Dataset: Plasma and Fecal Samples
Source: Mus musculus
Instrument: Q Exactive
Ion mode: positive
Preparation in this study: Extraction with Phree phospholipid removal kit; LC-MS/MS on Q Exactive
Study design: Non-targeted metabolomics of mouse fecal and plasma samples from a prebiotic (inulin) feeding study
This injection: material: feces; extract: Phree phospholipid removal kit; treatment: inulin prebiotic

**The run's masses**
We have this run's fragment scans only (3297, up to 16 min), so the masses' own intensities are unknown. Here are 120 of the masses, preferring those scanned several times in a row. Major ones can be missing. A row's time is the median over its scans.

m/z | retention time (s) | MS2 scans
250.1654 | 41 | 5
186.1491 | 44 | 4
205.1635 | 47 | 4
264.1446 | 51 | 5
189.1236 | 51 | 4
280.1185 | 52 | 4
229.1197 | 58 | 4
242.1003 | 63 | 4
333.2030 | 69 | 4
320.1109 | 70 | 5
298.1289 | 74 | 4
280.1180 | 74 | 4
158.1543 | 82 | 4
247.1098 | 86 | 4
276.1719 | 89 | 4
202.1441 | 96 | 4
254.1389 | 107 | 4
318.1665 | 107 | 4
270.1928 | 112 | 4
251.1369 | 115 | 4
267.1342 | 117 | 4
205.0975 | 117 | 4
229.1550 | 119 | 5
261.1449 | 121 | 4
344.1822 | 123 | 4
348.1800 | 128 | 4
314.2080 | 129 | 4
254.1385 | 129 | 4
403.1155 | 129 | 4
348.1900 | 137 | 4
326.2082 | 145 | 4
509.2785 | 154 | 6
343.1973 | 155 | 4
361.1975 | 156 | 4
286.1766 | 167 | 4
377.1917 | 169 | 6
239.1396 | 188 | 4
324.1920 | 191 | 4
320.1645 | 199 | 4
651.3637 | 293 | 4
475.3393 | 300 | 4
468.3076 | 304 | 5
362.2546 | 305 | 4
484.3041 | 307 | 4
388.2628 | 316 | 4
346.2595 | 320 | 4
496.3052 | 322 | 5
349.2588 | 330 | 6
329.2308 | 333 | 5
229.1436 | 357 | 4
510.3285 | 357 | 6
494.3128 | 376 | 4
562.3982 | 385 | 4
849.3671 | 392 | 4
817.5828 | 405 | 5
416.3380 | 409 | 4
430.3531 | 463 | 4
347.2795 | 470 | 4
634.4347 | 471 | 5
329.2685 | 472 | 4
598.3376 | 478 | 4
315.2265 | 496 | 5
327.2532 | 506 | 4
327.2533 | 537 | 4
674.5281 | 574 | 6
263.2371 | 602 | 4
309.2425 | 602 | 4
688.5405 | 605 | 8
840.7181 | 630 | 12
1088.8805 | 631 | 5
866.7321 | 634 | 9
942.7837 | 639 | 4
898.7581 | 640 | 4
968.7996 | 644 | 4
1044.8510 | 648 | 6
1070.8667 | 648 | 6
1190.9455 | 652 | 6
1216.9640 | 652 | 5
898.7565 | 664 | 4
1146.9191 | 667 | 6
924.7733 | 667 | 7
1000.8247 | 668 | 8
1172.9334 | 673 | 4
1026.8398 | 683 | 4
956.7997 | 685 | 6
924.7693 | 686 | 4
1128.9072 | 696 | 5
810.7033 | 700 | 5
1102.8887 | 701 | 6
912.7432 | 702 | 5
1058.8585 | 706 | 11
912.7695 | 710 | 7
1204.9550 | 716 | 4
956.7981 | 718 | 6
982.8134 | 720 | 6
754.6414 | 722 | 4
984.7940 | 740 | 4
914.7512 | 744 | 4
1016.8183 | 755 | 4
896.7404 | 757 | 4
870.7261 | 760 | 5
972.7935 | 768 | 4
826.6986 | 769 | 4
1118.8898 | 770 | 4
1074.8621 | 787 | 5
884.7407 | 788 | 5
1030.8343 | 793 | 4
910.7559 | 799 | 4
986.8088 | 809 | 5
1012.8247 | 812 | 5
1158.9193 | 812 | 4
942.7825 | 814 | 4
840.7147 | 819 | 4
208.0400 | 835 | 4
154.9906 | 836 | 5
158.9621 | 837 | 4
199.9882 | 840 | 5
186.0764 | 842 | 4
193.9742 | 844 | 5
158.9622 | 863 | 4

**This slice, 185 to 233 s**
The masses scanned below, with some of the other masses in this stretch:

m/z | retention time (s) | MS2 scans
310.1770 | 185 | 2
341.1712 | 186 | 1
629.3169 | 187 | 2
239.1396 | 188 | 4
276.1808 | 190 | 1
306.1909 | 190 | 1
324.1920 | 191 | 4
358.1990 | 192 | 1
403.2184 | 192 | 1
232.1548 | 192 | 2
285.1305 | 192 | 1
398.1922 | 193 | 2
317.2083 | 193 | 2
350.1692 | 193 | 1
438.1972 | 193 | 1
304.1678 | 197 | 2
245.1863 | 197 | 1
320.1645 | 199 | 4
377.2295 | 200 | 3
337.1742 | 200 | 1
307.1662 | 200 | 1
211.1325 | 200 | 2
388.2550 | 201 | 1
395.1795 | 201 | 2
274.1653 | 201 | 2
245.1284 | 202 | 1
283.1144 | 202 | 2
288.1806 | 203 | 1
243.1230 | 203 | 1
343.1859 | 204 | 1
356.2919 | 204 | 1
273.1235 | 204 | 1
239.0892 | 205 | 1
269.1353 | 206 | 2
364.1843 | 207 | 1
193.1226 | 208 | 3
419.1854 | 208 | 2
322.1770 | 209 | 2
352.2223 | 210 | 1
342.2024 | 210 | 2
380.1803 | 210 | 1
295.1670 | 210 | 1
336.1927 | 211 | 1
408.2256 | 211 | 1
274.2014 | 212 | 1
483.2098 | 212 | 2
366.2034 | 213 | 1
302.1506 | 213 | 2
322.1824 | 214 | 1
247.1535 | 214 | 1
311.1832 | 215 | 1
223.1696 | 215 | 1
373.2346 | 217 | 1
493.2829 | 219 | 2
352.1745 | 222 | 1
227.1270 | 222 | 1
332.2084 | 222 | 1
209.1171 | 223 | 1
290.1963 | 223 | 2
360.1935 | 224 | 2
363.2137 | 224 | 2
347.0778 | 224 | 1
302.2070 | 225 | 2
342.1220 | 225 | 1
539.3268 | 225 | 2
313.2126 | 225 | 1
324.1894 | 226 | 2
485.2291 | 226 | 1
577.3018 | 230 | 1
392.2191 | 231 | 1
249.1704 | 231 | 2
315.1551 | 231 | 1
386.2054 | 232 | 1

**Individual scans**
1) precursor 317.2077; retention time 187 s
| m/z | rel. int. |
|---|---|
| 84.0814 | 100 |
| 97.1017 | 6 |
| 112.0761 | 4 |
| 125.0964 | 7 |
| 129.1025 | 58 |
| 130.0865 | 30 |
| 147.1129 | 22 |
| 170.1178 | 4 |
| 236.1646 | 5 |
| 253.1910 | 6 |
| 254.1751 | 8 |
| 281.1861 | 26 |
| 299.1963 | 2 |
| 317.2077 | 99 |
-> Level 3: related to the [M+H]+ ion of Lys-C8:0, CCCCCCCC(=O)NC(CCCCN)C(=O)O, with +CO2 (+43.9898 Da). Likely C15H28N2O5, observed as [M+H]+. The scaffold is a hypothesis.

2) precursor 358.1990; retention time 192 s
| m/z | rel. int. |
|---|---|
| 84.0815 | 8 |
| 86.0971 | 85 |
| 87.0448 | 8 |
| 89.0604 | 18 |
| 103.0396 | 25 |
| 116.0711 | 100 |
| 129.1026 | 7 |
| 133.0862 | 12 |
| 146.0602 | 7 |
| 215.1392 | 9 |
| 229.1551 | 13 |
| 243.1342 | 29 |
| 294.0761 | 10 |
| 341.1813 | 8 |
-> Ion C16H28N3O6+, likely [M+H]+ of C16H27N3O6; structure open. Estimated probability 0.75.

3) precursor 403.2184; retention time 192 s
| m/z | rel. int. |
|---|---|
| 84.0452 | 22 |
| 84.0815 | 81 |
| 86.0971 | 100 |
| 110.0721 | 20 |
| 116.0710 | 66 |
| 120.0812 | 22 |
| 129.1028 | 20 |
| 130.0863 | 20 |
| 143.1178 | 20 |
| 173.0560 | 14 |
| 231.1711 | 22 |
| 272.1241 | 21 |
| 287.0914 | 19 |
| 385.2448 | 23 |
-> By mass alone: 120.0812 C8H10N+, 116.0710 C5H10NO2+, 86.0971 C5H12N+, 84.0815 C5H10N+, 84.0452 C4H6NO+. No formula scored well. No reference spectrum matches.

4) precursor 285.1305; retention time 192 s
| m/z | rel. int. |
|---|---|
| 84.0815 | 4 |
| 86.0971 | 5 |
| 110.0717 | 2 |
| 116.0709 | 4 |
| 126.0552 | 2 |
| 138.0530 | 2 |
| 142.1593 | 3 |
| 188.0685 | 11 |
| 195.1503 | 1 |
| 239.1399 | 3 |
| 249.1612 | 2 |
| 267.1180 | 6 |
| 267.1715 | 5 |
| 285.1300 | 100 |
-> By mass alone: 116.0709 C5H10NO2+, 84.0815 C5H10N+. No formula scored well. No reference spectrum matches.

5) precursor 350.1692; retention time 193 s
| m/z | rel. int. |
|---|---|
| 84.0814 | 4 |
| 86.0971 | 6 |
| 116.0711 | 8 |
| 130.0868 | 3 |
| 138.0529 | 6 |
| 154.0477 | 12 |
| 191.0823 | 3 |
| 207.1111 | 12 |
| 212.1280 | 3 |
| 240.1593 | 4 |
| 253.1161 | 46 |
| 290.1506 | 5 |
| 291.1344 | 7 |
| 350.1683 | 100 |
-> Best ion formula, uncertain: C15H25N3NaO5+. A better scan would help confirm this. Estimated probability 0.58.

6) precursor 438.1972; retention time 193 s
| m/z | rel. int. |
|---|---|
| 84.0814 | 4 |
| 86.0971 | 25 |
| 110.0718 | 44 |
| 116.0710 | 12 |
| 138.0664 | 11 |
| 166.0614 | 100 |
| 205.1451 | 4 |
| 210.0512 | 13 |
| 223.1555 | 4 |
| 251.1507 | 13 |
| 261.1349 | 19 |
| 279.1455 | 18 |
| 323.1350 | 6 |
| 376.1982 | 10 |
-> Assigned product ions: 210.0512 C8H8N3O4+, 166.0614 C7H8N3O2+, 110.0718 C5H8N3+, 86.0971 C5H12N+. Ion C19H28N5O7+, likely [M+H]+ of C19H27N5O7; structure open. Estimated probability 0.86. Likely class: Carboxylic acids and derivatives.

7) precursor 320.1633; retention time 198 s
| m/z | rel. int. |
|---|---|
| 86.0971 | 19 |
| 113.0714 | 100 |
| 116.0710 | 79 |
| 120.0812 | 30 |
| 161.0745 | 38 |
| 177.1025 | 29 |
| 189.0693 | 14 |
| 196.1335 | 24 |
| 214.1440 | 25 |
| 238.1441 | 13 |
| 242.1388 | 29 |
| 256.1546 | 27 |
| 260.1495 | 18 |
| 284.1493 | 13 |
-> Ion C13H26N3O4S+, likely [M+H]+ of C13H25N3O4S; structure open. Estimated probability 0.97. Likely class: Carboxylic acids and derivatives.
Candidates for C13H25N3O4S [M+H]+, with the chance of each: Gly-Met-Leu, CSCCC(NC(=O)CN)C(=O)NC(CC(C)C)C(=O)O, p=0.07; Gly-Met-Ile, CCC(C)C(NC(=O)C(CCSC)NC(=O)CN)C(=O)O, p=0.05; something else, p=0.88

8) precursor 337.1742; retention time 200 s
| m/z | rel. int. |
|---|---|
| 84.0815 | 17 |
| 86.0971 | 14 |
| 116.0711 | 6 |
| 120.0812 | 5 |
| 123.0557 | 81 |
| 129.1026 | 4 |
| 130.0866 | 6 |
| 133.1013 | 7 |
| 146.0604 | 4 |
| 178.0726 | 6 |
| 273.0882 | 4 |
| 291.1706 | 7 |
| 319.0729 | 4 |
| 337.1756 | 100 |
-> Composition C15H26N2NaO5+; not identified further. This ion alone may not settle the call. Estimated probability 0.98.

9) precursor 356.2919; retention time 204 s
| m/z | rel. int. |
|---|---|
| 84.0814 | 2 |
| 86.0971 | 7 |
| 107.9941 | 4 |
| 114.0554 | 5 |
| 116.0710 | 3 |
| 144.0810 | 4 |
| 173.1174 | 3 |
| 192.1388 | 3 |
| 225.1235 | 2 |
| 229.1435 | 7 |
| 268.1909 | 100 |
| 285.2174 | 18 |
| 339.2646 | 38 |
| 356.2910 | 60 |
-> Ion C19H38N3O3+, likely [M+H]+ of C19H37N3O3; structure open. Estimated probability 0.71.

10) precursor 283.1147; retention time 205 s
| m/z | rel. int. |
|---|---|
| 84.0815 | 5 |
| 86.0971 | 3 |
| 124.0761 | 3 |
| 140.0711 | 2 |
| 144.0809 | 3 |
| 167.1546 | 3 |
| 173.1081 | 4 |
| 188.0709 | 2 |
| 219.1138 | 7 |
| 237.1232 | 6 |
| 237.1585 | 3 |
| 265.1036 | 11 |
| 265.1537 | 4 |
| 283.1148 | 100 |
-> Mass differences fit H2O to 265.1036. By mass alone: 144.0809 C10H10N+. No formula scored well. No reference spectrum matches.

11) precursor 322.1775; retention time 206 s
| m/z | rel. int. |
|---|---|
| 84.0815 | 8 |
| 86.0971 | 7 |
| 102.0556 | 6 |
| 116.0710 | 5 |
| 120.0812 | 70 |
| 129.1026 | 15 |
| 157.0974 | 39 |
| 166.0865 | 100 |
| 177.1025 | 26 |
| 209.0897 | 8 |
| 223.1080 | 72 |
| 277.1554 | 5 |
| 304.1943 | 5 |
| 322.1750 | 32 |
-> Peaks explained: 223.1080 C11H15N2O3+, 166.0865 C9H12NO2+. [M+H]+ of C16H23N3O4; probably Val-Gly-Phe, CC(C)C(N)C(=O)NCC(=O)NC(Cc1ccccc1)C(=O)O or a near isomer. Estimated probability 0.73. Likely class: Polypeptides.

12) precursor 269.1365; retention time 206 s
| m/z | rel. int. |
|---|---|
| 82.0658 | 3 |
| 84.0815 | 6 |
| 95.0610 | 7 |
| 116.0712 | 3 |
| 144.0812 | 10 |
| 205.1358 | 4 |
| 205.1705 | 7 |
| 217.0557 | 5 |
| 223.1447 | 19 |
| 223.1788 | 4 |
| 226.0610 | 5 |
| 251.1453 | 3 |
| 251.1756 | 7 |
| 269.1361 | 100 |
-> By mass alone: 144.0812 C10H10N+, 116.0712 C5H10NO2+, 95.0610 C5H7N2+, 84.0815 C5H10N+, 82.0658 C5H8N+. No formula scored well. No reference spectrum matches.

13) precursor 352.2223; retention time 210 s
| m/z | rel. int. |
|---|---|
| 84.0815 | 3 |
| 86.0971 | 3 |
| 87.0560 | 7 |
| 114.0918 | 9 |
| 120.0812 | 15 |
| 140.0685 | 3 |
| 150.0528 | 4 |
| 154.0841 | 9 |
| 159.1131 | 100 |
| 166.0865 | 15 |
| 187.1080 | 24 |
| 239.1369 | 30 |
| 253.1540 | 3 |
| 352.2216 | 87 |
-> Ion C16H31N3NaO4+, likely [M+Na]+ of C16H31N3O4; structure open. Estimated probability 0.94.

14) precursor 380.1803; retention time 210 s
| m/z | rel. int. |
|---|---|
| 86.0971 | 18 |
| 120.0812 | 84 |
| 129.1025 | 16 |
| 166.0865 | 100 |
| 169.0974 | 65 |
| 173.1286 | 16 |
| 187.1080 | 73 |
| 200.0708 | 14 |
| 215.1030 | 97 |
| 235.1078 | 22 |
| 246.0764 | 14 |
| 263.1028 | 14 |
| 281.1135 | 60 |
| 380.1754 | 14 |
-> Fragments: 281.1135 C13H17N2O5+, 215.1030 C9H15N2O4+, 187.1080 C8H15N2O3+, 169.0974 C8H13N2O2+, 166.0865 C9H12NO2+, 120.0812 C8H10N+. Ion C18H26N3O6+, likely [M+H]+ of C18H25N3O6; structure open. Estimated probability 0.99.
Candidates for C18H25N3O6 [M+H]+, with the chance of each: Val-Asp-Phe, CC(C)C(N)C(=O)NC(CC(=O)O)C(=O)NC(Cc1ccccc1)C(=O)O, p=0.43; something else, p=0.57

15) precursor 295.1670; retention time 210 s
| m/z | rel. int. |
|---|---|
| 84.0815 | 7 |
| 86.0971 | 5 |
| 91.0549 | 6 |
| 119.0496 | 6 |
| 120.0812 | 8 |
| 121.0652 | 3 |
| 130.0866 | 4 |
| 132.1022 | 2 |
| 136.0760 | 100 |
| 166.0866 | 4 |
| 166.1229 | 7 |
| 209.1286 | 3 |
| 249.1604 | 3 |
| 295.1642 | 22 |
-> H-Tyr-Leu-OH, C15H22N2O4, [M+H]+, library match (level 2). SMILES CC(C)CC(NC(=O)C(N)Cc1ccc(O)cc1)C(=O)O Could also be H-Tyr-Ile-OH (CCC(C)C(NC(=O)C(N)Cc1ccc(O)cc1)C(=O)O).

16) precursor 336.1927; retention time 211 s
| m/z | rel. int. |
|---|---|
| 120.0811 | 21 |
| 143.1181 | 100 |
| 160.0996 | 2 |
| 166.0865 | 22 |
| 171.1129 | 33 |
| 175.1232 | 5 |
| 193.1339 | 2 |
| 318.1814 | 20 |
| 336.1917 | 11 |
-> Ion C17H26N3O4+, likely [M+H]+ of C17H25N3O4; structure open. Estimated probability 0.98.
Candidates for C17H25N3O4 [M+H]+, with the chance of each: Gly-Leu-Phe, CC(C)CC(NC(=O)CN)C(=O)NC(Cc1ccccc1)C(=O)O, p=0.10; Leu-Gly-Phe, CC(C)CC(N)C(=O)NCC(=O)NC(Cc1ccccc1)C(=O)O, p=0.05; Val-Ala-Phe, CC(NC(=O)C(N)C(C)C)C(=O)NC(Cc1ccccc1)C(=O)O, p=0.04; something else, p=0.81

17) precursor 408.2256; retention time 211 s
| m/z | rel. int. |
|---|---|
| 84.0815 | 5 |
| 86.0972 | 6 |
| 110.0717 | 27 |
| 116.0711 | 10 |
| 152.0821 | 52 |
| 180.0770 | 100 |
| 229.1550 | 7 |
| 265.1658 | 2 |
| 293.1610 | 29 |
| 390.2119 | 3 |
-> Ion C19H30N5O5+, likely [M+H]+ of C19H29N5O5; structure open. Estimated probability 0.99.
Candidates for C19H29N5O5 [M+H]+, with the chance of each: CC(=O)NC(Cc1cnc[nH]1)C(=O)NC(CC(C)C)C(=O)N1CCCC1C(=O)O (in silico), p=0.13; CCC(C)C(NC(=O)C(Cc1cnc[nH]1)NC(C)=O)C(=O)N1CCCC1C(=O)O (in silico), p=0.06; something else, p=0.81

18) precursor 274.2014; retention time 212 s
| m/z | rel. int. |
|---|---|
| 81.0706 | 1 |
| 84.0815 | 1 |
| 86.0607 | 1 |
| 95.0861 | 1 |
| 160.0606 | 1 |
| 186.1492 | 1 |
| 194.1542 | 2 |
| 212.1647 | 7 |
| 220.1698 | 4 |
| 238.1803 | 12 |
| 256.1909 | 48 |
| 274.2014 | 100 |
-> Ion C14H28NO4+, likely [M+H]+ of C14H27NO4; structure open. Estimated probability 0.95.

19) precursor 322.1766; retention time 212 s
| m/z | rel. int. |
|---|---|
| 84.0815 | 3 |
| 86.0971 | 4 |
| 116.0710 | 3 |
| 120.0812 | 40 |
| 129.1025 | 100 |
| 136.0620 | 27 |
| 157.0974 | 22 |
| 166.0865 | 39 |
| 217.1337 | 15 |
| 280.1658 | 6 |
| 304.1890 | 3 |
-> Ion C16H24N3O4+, likely [M+H]+ of C16H23N3O4; structure open. Estimated probability 0.97.

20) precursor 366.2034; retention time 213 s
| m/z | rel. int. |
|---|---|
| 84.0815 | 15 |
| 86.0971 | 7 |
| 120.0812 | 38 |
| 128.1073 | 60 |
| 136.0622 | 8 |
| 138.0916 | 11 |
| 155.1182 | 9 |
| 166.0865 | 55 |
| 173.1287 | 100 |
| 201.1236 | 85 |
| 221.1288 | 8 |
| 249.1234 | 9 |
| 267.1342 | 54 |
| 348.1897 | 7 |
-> Ion C18H28N3O5+, likely [M+H]+ of C18H27N3O5; structure open. Estimated probability 0.99. Likely class: Polypeptides.
Candidates for C18H27N3O5 [M+H]+, with the chance of each: Val-Thr-Phe, CC(C)C(N)C(=O)NC(C(=O)NC(Cc1ccccc1)C(=O)O)C(C)O, p=0.44; something else, p=0.56

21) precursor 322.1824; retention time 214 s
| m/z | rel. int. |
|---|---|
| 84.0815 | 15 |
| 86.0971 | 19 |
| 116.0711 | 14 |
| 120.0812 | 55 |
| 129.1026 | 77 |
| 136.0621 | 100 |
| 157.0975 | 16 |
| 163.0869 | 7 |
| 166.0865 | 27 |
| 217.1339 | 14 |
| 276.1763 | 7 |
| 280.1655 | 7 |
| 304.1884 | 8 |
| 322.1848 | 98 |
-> By mass alone: 120.0812 C8H10N+, 116.0711 C5H10NO2+, 86.0971 C5H12N+, 84.0815 C5H10N+. No formula scored well. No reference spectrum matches.

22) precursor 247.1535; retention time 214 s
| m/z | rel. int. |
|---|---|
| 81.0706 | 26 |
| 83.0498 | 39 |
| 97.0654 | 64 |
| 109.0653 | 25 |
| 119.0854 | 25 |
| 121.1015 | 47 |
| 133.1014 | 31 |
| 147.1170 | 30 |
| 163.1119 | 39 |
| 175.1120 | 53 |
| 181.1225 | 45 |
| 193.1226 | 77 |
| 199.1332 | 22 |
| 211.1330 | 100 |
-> Fragments: 211.1330 C12H19O3+, 193.1226 C12H17O2+, 181.1225 C11H17O2+, 175.1120 C12H15O+, 121.1015 C9H13+, 97.0654 C6H9O+. Formula C12H22O5 ([M+H]+), rings plus double bonds: 2. No structure assigned.

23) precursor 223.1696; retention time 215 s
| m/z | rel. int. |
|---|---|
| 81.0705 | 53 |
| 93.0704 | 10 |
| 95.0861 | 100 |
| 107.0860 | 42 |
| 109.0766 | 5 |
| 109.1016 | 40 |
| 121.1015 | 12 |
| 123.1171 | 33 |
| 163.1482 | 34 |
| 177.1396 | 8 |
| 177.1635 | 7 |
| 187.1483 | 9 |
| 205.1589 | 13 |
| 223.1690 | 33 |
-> Composition C14H23O2+; not identified further. Estimated probability 1.00.

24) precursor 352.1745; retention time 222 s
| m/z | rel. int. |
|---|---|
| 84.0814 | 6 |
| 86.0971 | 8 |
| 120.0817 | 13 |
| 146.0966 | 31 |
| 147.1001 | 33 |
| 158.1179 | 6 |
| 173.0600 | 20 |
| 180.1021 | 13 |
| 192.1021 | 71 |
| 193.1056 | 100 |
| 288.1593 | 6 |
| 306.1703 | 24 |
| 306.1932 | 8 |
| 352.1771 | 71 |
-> Mass differences fit CH2O2 to 306.1703. By mass alone: 146.0966 C10H12N+, 120.0817 C8H10N+, 86.0971 C5H12N+, 84.0814 C5H10N+. No formula scored well. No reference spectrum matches.

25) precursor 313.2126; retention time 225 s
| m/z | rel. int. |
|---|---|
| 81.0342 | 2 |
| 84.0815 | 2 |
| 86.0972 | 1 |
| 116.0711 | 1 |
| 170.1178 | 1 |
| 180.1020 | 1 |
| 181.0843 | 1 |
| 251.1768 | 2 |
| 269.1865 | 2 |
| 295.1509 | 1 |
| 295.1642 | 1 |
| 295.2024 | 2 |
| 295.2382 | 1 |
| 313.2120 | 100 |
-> Composition C16H29N2O4+; not identified further. Estimated probability 0.99.

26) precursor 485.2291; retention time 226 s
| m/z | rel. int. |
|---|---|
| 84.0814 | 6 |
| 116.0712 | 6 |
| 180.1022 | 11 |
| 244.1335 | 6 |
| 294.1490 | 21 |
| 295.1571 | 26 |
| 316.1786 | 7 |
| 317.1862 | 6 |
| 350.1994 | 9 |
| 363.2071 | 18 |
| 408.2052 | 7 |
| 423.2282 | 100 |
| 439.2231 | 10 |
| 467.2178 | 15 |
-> Assigned product ions: 423.2282 C25H31N2O4+, 294.1490 C19H20NO2+. Formula only (level 4): ion C26H33N2O7+; adduct uncertain.

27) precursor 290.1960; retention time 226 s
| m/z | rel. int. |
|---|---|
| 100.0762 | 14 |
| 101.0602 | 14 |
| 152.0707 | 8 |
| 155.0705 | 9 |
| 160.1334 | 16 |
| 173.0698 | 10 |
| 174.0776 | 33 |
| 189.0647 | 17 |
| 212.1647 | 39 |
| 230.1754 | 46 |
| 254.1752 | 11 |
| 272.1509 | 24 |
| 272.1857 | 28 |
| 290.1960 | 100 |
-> Mass differences fit H2O to 272.1857, 2 H2O to 254.1752, C2H4O2 to 230.1754. Fragment formulas: 230.1754 C12H24NO3+, 212.1647 C12H22NO2+. Ion C14H28NO5+, likely [M+H]+ of C14H27NO5; structure open. Estimated probability 0.89.

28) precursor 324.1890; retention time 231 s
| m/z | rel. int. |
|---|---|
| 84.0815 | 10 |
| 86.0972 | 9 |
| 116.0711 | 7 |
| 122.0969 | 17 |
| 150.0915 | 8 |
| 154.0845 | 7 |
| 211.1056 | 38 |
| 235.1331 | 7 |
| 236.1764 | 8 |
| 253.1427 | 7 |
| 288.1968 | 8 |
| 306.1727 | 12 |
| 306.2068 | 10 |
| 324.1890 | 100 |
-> Best ion formula, uncertain: C14H27N3NaO4+. This ion alone may not settle the call. Estimated probability 0.54.

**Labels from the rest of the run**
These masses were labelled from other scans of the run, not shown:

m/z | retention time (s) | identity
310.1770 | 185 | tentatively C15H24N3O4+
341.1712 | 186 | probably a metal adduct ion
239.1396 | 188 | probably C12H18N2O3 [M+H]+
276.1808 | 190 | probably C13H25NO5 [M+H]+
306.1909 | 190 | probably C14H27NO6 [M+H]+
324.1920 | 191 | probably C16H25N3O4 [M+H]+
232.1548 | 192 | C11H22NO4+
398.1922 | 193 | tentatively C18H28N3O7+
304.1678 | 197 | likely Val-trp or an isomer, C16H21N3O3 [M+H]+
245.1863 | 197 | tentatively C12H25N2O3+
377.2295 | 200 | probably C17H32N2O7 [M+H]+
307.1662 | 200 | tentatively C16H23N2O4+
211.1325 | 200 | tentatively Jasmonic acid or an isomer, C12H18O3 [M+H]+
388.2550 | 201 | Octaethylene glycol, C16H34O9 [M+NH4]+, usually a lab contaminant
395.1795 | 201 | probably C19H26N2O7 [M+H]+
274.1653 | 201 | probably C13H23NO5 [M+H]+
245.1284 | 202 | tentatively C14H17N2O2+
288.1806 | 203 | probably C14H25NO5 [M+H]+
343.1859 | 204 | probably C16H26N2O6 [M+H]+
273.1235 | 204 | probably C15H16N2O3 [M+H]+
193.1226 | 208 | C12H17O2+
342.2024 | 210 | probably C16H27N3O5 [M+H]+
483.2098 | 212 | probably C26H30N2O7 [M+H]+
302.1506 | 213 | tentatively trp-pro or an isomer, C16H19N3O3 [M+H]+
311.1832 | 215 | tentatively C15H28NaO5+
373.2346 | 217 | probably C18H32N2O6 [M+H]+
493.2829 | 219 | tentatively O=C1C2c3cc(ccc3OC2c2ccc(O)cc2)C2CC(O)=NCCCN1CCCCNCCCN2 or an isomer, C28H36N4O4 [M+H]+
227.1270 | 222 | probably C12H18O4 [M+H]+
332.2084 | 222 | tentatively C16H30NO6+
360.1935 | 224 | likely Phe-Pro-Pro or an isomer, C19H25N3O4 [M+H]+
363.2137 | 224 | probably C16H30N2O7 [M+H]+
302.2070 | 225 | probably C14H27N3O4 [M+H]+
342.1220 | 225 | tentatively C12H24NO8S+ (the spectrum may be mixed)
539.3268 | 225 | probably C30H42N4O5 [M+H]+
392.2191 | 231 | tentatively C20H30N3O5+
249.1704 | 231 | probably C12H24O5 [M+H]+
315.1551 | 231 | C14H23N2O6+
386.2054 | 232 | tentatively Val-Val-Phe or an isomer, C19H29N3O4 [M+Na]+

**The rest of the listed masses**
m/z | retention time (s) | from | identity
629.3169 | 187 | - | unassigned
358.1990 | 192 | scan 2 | probably C16H27N3O6 [M+H]+
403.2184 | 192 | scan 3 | unassigned
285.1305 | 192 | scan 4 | unassigned
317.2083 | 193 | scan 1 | probably C15H28N2O5 [M+H]+
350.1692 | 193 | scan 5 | tentatively C15H25N3NaO5+
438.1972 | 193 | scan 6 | probably C19H27N5O7 [M+H]+
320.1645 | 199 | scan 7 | probably C13H25N3O4S [M+H]+
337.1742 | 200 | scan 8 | probably C15H26N2NaO5+
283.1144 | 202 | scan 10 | unassigned
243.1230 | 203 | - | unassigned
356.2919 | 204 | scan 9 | probably C19H37N3O3 [M+H]+
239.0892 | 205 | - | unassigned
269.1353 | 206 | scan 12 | unassigned
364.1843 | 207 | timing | probably [M+Na]+ of the molecule that gives 342.2024 (C16H27N3O5)
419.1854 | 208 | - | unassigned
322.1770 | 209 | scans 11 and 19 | likely Val-Gly-Phe or an isomer, C16H23N3O4 [M+H]+
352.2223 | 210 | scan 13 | probably C16H31N3O4 [M+Na]+
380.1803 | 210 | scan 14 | probably C18H25N3O6 [M+H]+
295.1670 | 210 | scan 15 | putatively H-Tyr-Leu-OH or an isomer, C15H22N2O4 [M+H]+
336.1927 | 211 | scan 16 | probably C17H25N3O4 [M+H]+
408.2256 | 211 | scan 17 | probably C19H29N5O5 [M+H]+
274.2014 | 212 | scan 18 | probably C14H27NO4 [M+H]+
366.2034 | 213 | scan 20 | probably C18H27N3O5 [M+H]+
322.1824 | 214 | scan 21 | unassigned
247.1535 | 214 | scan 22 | probably C12H22O5 [M+H]+
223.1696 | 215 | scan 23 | C14H23O2+
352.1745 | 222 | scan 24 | unassigned
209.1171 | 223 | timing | probably [M+H-H2O]+ of the molecule that gives 227.1270 (C12H18O4)
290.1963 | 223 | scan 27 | probably C14H27NO5 [M+H]+
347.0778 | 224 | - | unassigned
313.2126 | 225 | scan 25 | C16H29N2O4+
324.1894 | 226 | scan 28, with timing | probably [M+Na]+ of the molecule that gives 302.2070 (C14H27N3O4)
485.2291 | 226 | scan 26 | C26H33N2O7+
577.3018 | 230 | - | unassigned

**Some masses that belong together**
- At 210 s, 2 masses probably come from one molecule, C16H27N3O5: 342.2024 [M+H]+ and 364.1843 [M+Na]+.
- At 222 s, 2 masses probably come from one molecule, C12H18O4: 227.1270 [M+H]+ and 209.1171 [M+H-H2O]+.
- At 225 s, 2 masses probably come from one molecule, C14H27N3O4: 302.2070 [M+H]+ and 324.1894 [M+Na]+.